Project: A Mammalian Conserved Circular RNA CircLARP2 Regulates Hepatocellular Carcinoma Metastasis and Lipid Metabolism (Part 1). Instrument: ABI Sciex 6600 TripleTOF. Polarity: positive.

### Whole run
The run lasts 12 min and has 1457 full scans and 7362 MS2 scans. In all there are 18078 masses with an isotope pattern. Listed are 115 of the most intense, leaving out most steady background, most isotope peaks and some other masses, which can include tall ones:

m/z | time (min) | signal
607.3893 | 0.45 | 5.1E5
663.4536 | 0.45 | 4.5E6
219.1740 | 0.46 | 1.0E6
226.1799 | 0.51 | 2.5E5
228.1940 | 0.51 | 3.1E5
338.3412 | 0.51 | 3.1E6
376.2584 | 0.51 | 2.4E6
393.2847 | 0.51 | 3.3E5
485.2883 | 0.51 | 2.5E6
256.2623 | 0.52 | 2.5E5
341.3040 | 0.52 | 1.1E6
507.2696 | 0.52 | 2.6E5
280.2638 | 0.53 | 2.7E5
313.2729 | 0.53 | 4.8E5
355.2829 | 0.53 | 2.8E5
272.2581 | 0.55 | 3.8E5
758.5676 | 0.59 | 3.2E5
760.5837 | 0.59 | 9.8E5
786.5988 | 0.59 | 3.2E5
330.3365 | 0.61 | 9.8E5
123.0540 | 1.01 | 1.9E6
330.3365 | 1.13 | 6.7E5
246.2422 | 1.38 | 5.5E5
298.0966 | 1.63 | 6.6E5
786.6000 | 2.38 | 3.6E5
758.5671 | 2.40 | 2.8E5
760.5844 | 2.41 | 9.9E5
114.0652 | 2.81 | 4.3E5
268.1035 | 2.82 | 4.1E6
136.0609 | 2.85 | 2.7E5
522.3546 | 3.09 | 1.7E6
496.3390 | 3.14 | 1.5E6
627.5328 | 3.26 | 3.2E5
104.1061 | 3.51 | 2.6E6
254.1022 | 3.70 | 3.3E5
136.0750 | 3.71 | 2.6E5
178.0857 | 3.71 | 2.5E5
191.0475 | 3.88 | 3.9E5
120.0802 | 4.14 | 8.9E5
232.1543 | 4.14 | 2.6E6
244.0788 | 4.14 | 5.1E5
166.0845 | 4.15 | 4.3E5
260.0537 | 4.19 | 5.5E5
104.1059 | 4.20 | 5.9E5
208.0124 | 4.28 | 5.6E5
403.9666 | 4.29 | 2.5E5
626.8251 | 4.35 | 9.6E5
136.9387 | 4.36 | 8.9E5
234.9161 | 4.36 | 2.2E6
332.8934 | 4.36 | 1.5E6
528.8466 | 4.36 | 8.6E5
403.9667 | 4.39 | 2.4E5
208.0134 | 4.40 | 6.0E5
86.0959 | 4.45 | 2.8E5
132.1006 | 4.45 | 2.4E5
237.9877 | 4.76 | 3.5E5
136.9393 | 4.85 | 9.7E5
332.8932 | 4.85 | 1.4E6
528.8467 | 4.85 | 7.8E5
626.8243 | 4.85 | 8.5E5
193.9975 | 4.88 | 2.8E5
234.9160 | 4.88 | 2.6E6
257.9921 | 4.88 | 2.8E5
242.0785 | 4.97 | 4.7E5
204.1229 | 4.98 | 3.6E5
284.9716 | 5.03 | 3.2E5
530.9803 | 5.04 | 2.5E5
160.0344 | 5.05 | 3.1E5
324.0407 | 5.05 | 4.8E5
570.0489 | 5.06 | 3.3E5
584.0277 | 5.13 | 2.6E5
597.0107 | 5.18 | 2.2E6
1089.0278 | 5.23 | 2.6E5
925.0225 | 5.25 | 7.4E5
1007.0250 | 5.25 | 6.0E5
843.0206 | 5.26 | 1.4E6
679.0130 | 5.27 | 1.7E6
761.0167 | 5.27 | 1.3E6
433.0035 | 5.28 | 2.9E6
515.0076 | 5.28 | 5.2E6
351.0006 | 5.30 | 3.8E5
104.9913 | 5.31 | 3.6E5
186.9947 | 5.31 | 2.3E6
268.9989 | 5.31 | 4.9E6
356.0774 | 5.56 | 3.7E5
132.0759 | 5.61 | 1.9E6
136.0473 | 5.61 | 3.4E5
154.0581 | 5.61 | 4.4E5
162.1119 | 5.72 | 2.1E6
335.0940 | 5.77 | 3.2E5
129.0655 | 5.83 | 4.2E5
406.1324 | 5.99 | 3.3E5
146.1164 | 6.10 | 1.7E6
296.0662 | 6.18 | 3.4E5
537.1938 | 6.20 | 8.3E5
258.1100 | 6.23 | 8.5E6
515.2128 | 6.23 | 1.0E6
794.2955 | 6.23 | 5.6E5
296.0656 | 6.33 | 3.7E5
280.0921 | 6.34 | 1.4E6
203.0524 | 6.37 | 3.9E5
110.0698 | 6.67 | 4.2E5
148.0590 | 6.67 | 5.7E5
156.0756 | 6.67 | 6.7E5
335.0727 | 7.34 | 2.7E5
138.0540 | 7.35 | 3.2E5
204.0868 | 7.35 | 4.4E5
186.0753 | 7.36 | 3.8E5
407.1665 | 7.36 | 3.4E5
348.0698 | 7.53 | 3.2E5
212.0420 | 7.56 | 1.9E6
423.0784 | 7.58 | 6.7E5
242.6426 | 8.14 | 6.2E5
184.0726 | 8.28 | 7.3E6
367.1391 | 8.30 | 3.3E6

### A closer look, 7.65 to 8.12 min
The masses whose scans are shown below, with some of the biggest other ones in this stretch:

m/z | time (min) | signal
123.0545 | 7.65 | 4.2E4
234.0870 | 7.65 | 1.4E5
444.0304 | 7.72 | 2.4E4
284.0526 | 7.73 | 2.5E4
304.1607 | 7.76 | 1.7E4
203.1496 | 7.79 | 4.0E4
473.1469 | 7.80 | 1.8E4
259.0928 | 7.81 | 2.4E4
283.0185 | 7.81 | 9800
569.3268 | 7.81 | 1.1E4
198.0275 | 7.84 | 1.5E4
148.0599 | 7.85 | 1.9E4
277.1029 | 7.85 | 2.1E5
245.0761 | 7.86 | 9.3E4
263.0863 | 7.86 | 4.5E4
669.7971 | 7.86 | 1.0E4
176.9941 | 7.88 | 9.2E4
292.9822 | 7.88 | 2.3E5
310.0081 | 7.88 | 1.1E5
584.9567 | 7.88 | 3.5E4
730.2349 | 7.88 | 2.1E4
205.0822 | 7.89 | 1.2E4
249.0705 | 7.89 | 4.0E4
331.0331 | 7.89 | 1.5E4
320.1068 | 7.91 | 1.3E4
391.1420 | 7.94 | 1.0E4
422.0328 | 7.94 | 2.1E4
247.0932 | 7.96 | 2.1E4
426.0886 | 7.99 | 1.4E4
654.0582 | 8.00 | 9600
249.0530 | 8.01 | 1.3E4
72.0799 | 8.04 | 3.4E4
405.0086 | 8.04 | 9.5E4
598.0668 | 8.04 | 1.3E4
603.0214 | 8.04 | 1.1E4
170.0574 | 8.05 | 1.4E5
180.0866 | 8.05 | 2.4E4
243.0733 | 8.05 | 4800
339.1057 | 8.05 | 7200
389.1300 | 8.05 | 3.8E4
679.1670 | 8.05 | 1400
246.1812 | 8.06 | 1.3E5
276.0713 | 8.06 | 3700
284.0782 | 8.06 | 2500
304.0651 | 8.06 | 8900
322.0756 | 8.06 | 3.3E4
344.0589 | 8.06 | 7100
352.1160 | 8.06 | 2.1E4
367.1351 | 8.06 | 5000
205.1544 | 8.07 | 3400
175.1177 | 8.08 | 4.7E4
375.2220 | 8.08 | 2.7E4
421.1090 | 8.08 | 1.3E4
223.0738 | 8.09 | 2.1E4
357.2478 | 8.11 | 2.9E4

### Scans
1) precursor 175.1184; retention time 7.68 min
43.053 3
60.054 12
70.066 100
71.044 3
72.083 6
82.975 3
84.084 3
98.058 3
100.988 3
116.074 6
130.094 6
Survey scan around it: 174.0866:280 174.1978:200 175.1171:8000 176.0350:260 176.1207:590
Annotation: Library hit: Arginine; C6H14N4O2; [M+H]+; N=C(N)NCCCC(N)C(=O)O. Class: Organic acids and derivatives / Carboxylic acids and derivatives.
Peaks: 70.066 C4H8N+

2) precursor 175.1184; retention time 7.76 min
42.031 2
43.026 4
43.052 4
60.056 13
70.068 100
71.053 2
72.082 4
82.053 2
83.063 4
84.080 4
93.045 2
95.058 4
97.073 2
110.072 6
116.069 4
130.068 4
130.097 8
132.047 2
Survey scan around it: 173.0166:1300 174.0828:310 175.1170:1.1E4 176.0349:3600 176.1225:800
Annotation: Putatively Arginine (C6H14N4O2, [M+H]+): N=C(N)NCCCC(N)C(=O)O. (Carboxylic acids and derivatives).
Peaks: 72.082 C4H10N+ | 130.097 C5H12N3O+ (loss of CH3NO)

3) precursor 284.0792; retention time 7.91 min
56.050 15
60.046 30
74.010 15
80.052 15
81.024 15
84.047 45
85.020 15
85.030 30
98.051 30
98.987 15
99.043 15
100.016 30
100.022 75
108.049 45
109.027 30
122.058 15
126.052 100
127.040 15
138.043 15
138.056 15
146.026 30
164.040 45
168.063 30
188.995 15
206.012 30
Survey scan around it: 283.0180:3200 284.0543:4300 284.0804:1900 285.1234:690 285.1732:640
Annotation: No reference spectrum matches. No confident formula. Mass differences fit C6H8O6 to 108.049. Fragments with one fitting formula: 60.046 C2H6NO+, 56.050 C3H6N+. The spectrum may be mixed.

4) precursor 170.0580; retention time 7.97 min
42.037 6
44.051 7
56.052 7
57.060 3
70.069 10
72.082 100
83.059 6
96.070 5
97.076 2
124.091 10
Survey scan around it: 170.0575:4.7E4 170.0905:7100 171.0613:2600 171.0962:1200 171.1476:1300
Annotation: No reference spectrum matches. No confident formula. Mass differences fit H3PO4 to 72.082. Fragments with one fitting formula: 72.082 C4H10N+.

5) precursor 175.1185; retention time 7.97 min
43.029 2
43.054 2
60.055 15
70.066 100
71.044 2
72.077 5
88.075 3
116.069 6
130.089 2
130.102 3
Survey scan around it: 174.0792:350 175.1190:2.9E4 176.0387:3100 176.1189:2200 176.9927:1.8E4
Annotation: Level 2: Arginine | C6H14N4O2 | [M+H]+ | N=C(N)NCCCC(N)C(=O)O Stereochemistry is not determined. (Organic acids and derivatives > Carboxylic acids and derivatives).
Peaks: 70.066 C4H8N+

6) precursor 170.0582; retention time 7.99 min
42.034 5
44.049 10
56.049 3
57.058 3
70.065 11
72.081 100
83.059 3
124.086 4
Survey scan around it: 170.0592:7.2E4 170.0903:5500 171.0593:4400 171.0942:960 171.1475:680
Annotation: Likely Demanyl phosphate, CN(C)CCOP(=O)(O)O (C4H12NO4P, [M+H]+). Confidence 0.79. Likely class: Organic phosphoric acids and derivatives.
Peaks: 42.034 C2H4N+ | 44.049 C2H6N+ | 70.065 C4H8N+ | 72.081 C4H10N+ from *CCN(C)C
Structure candidates for C4H12NO4P [M+H]+, most likely first: 0.79 Demanyl phosphate, CN(C)CCOP(=O)(O)O | 0.21 something else

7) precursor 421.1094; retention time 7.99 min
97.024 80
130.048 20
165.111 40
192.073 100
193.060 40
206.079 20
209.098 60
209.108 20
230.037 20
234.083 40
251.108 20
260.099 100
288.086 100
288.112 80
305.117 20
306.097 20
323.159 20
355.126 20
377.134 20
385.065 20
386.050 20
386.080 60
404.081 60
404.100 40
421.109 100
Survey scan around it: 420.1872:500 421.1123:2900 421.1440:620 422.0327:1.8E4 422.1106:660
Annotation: C10H28N2NaO10P2+; most likely C5H14NO5P as [2M+Na]+. No structure assigned. Another ion of the same compound would help confirm this. Confidence 0.71.
Peaks: 130.048 C3H9NNaO3+ | 165.111 C7H17O4+ | 288.112 C9H24NO5P2+ | 404.081 C10H25NNaO10P2+ (loss of NH3) | 421.109 C10H28N2NaO10P2+ precursor

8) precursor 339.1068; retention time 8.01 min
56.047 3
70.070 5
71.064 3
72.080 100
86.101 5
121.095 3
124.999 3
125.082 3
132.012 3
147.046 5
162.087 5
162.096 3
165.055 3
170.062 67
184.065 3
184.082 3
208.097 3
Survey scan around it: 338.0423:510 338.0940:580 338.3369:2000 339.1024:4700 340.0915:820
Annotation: Appears at about the same time as scan 6, and the two masses fit one molecule, C4H12NO4P, as [M+H]+ there and [2M+H]+ here. Likely Demanyl phosphate, CN(C)CCOP(=O)(O)O (C4H12NO4P, [2M+H]+). Confidence 0.72. Likely class: Organic phosphoric acids and derivatives. Another ion of the same compound would help confirm this.
Peaks: 72.080 C4H10N+ from *CCN(C)C

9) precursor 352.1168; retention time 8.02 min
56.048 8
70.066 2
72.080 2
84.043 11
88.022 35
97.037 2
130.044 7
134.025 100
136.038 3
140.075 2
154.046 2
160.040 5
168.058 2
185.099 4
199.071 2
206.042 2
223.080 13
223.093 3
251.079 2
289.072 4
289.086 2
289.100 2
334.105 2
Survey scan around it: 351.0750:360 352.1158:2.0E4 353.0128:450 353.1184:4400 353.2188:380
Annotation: C12H22N3O7S+; most likely C12H21N3O7S as [M+H]+. No structure assigned. Confidence 0.96. Likely class: Carboxylic acids and derivatives.
Peaks: 84.043 C4H6NO+ | 88.022 C3H6NS+ | 134.025 C7H4NO2+ | 160.040 C9H6NO2+ | 185.099 C10H17OS+ | 223.080 C8H15O7+
Structure candidates for C12H21N3O7S [M+H]+, most likely first: 0.09 NC(CCC(=O)NC(CCSCC(N)C(=O)O)C(=O)O)C(=O)O (in silico) | 0.05 NC(CCSCC(NC(=O)CCC(N)C(=O)O)C(=O)O)C(=O)O (in silico) | 0.86 something else

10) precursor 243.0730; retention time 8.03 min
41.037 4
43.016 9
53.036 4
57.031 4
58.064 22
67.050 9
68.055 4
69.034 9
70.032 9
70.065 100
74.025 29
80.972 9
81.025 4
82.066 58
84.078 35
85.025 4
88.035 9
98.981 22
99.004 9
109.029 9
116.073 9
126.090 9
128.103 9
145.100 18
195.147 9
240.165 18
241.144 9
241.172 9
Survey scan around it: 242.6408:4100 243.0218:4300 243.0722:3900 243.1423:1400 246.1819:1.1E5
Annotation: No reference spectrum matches. No confident formula. Fragments with one fitting formula: 82.066 C5H8N+, 70.065 C4H8N+, 58.064 C3H8N+. The spectrum may be mixed.

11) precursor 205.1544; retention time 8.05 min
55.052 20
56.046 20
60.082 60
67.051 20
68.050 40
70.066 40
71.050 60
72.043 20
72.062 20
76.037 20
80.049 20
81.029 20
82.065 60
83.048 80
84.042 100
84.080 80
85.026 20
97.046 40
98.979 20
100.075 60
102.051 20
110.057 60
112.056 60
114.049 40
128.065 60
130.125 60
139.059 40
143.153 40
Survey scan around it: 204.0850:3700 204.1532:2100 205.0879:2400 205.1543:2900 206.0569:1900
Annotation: Best ion formula, uncertain: C9H21N2O3+. This spectrum alone may not be enough to confirm it. Some main peaks are unassigned, so the spectrum may be mixed. The spectrum may be mixed.

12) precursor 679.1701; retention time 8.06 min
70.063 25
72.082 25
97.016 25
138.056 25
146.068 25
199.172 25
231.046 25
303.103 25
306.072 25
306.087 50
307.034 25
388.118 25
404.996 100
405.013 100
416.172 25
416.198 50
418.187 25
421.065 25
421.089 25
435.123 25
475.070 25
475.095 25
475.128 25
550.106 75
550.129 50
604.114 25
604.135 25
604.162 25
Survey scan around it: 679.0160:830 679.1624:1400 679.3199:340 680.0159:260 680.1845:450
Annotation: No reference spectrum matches. No confident formula. Mass differences fit C2H5NO2 to 604.135, C5H7NO3 to 550.129. Fragments with one fitting formula: 72.082 C4H10N+.

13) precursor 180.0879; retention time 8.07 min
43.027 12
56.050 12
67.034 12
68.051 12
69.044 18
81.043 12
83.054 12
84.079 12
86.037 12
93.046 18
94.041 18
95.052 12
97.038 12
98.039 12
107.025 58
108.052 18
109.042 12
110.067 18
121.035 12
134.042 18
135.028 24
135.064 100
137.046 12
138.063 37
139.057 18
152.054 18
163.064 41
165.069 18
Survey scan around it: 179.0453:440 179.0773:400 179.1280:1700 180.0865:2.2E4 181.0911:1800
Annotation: Ion formula C7H10N5O+; adduct and structure open. A better scan would help confirm this. Some main peaks are unassigned, so the spectrum may be mixed.

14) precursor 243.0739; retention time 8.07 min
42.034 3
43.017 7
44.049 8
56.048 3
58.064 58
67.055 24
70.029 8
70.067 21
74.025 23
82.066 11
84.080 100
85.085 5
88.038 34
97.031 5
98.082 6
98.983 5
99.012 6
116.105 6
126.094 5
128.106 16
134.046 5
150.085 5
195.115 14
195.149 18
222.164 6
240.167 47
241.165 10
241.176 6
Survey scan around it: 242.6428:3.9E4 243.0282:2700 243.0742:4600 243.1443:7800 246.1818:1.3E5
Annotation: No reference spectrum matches. No confident formula. Fragments with one fitting formula: 88.038 C3H6NO2+, 84.080 C5H10N+, 82.066 C5H8N+, 70.029 C3H4NO+, 67.055 C5H7+, 58.064 C3H8N+, 44.049 C2H6N+, 43.017 C2H3O+. The spectrum may be mixed.

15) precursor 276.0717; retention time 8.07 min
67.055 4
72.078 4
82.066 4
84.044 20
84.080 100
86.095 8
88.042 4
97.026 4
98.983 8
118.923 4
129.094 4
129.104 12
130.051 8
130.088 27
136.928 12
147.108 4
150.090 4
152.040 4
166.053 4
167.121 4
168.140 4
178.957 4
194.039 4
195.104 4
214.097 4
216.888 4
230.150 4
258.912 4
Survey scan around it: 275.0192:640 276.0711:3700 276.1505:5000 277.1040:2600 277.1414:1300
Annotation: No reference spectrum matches. Candidate ion formulas, none certain: C10H14NO8+ 0.44; C11H18NO3S2+ 0.27. Fragments with one fitting formula: 130.088 C6H12NO2+, 84.080 C5H10N+. The spectrum may be mixed.

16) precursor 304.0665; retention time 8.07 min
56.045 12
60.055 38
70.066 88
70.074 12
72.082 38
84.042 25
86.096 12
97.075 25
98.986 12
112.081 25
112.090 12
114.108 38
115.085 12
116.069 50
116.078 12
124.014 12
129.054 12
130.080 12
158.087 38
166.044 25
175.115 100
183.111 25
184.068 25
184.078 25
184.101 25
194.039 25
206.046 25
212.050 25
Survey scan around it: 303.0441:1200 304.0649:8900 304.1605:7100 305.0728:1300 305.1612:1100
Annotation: Ion formula C11H14NO9+; adduct and structure open. Another ion of the same compound would help confirm this. Some main peaks are unassigned, so the spectrum may be mixed.

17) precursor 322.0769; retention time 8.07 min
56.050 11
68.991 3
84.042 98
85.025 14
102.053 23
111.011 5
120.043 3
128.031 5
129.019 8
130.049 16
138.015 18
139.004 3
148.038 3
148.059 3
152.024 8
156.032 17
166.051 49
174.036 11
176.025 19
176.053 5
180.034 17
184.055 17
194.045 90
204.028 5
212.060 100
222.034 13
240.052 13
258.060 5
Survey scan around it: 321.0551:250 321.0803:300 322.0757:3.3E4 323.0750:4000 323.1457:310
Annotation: Best ion formula, uncertain: C11H16NO10+. This spectrum alone may not be enough to confirm it.

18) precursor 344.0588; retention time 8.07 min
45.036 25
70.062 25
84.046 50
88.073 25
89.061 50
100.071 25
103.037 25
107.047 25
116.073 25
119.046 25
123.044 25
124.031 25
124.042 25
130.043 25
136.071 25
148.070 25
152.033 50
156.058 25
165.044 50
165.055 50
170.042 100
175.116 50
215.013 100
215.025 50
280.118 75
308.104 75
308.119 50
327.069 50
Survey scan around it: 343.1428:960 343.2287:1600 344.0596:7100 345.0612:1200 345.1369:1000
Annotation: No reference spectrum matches. No confident formula. Fragments with one fitting formula: 103.037 C4H7O3+, 84.046 C4H6NO+.

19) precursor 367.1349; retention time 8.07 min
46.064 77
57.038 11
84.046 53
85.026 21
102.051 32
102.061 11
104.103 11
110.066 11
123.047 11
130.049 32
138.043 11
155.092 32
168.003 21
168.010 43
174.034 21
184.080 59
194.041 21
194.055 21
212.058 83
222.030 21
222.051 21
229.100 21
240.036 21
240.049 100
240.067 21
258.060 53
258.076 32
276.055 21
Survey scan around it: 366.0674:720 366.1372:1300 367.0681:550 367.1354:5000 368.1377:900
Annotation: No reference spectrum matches. Candidate ion formulas, none certain: C14H27N2O5S2+ 0.20. Fragments with one fitting formula: 84.046 C4H6NO+, 46.064 C2H8N+.

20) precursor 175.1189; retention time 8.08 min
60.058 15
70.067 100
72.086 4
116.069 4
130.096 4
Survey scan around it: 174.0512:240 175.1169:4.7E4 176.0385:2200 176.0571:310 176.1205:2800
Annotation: C6H14N4O2, seen as [M+H]+. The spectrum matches Arginine, C(N)(CCCNC(=N)N)C(=O)O (MSI level 2). Class: Carboxylic acids and derivatives.

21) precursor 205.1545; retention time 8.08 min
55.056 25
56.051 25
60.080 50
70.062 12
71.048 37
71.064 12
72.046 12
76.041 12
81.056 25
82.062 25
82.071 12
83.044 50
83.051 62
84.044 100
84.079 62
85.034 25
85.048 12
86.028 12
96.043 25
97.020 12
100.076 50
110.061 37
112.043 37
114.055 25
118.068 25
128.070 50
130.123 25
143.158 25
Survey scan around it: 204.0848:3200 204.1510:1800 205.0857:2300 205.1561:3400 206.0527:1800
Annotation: Best ion formula, uncertain: C9H21N2O3+. This spectrum alone may not be enough to confirm it.

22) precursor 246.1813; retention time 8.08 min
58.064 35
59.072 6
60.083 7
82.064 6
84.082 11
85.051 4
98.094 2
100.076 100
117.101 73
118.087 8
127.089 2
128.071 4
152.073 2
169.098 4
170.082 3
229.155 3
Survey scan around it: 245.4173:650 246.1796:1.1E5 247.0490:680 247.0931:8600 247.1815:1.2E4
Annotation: Ion formula C11H24N3O3+; adduct and structure open. Confidence 1.00. Likely class: Carboxylic acids and derivatives.
Peaks: 58.064 C3H8N+ | 82.064 C5H8N+ | 84.082 C5H10N+ | 100.076 C5H10NO+ | 117.101 C5H13N2O+ | 118.087 C5H12NO2+ | 128.071 C6H10NO2+ | 169.098 C8H13N2O2+
Structure candidates for C11H24N3O3 [M]+, most likely first: 0.22 C[N+](C)(C)CC(=O)NCCCCC(N)C(=O)O | 0.12 C[N+](C)(C)CC(=O)NC(CCCCN)C(=O)O (in silico) | 0.66 something else

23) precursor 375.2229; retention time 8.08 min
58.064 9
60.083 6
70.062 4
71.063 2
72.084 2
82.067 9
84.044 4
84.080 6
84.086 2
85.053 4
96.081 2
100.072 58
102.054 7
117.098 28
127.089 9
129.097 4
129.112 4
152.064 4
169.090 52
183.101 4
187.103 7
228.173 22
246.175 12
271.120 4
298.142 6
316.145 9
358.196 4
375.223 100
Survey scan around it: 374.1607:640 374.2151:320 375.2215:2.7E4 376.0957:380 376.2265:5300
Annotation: Ion formula C16H31N4O6+; adduct and structure open. A better scan would help confirm this.

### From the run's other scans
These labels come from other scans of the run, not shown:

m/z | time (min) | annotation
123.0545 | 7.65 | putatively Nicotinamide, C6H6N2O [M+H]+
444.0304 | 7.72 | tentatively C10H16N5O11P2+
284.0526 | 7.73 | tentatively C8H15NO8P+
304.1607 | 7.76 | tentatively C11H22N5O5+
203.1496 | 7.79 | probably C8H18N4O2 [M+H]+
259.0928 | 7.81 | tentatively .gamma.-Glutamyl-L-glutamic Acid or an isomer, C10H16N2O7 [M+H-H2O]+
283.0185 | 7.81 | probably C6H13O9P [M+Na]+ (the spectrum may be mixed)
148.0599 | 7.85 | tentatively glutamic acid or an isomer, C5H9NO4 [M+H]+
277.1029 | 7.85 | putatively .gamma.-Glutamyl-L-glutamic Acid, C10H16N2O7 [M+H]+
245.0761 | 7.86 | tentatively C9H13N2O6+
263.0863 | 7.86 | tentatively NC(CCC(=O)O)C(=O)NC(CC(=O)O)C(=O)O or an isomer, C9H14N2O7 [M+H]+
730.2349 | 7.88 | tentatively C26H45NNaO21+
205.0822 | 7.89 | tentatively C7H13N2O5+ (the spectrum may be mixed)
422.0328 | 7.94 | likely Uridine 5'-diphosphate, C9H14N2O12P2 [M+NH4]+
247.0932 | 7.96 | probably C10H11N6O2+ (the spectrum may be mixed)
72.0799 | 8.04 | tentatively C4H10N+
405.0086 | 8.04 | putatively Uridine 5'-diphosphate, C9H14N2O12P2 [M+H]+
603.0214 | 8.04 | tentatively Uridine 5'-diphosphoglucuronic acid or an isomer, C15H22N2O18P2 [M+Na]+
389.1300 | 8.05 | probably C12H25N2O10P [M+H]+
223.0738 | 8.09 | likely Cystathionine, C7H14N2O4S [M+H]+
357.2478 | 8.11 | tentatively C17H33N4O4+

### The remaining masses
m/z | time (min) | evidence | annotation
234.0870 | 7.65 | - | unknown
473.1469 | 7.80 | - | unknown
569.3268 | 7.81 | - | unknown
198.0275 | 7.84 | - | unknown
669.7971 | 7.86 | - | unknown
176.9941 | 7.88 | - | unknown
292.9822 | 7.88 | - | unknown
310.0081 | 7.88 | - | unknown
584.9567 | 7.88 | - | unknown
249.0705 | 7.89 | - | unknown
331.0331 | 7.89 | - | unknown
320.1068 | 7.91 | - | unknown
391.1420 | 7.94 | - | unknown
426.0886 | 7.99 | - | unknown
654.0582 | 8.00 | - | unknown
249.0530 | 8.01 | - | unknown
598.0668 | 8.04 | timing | probably [M+NH4]+ of the molecule that gives 603.0214 (tentatively Uridine 5'-diphosphoglucuronic acid or an isomer)
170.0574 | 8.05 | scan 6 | likely Demanyl phosphate, C4H12NO4P [M+H]+
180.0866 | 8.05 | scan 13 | probably C7H10N5O+ (the spectrum may be mixed)
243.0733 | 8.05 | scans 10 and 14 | unknown
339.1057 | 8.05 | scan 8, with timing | probably [2M+H]+ of the molecule that gives 170.0574 (likely Demanyl phosphate)
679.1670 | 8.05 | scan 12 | unknown
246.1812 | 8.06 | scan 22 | C11H24N3O3+
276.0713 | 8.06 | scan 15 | unknown
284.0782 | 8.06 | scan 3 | unknown
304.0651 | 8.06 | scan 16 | probably C11H14NO9+ (the spectrum may be mixed)
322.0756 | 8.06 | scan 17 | tentatively C11H16NO10+
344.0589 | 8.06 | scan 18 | unknown
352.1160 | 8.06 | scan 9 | probably C12H21N3O7S [M+H]+
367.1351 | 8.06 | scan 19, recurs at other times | unknown (perhaps background, or a peak's tail)
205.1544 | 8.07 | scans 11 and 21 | tentatively C9H21N2O3+ (the spectrum may be mixed)
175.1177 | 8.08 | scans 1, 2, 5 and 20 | putatively Arginine, C6H14N4O2 [M+H]+
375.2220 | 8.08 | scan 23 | probably C16H31N4O6+
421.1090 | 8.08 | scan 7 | probably C5H14NO5P [2M+Na]+

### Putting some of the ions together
- At 8.04 min, 2 masses probably come from one molecule, tentatively Uridine 5'-diphosphoglucuronic acid or an isomer (C15H22N2O18P2): 603.0214 [M+Na]+ and 598.0668 [M+NH4]+.
- At 8.05 min, 2 masses probably come from one molecule, likely Demanyl phosphate (C4H12NO4P): 170.0574 [M+H]+ and 339.1057 [2M+H]+.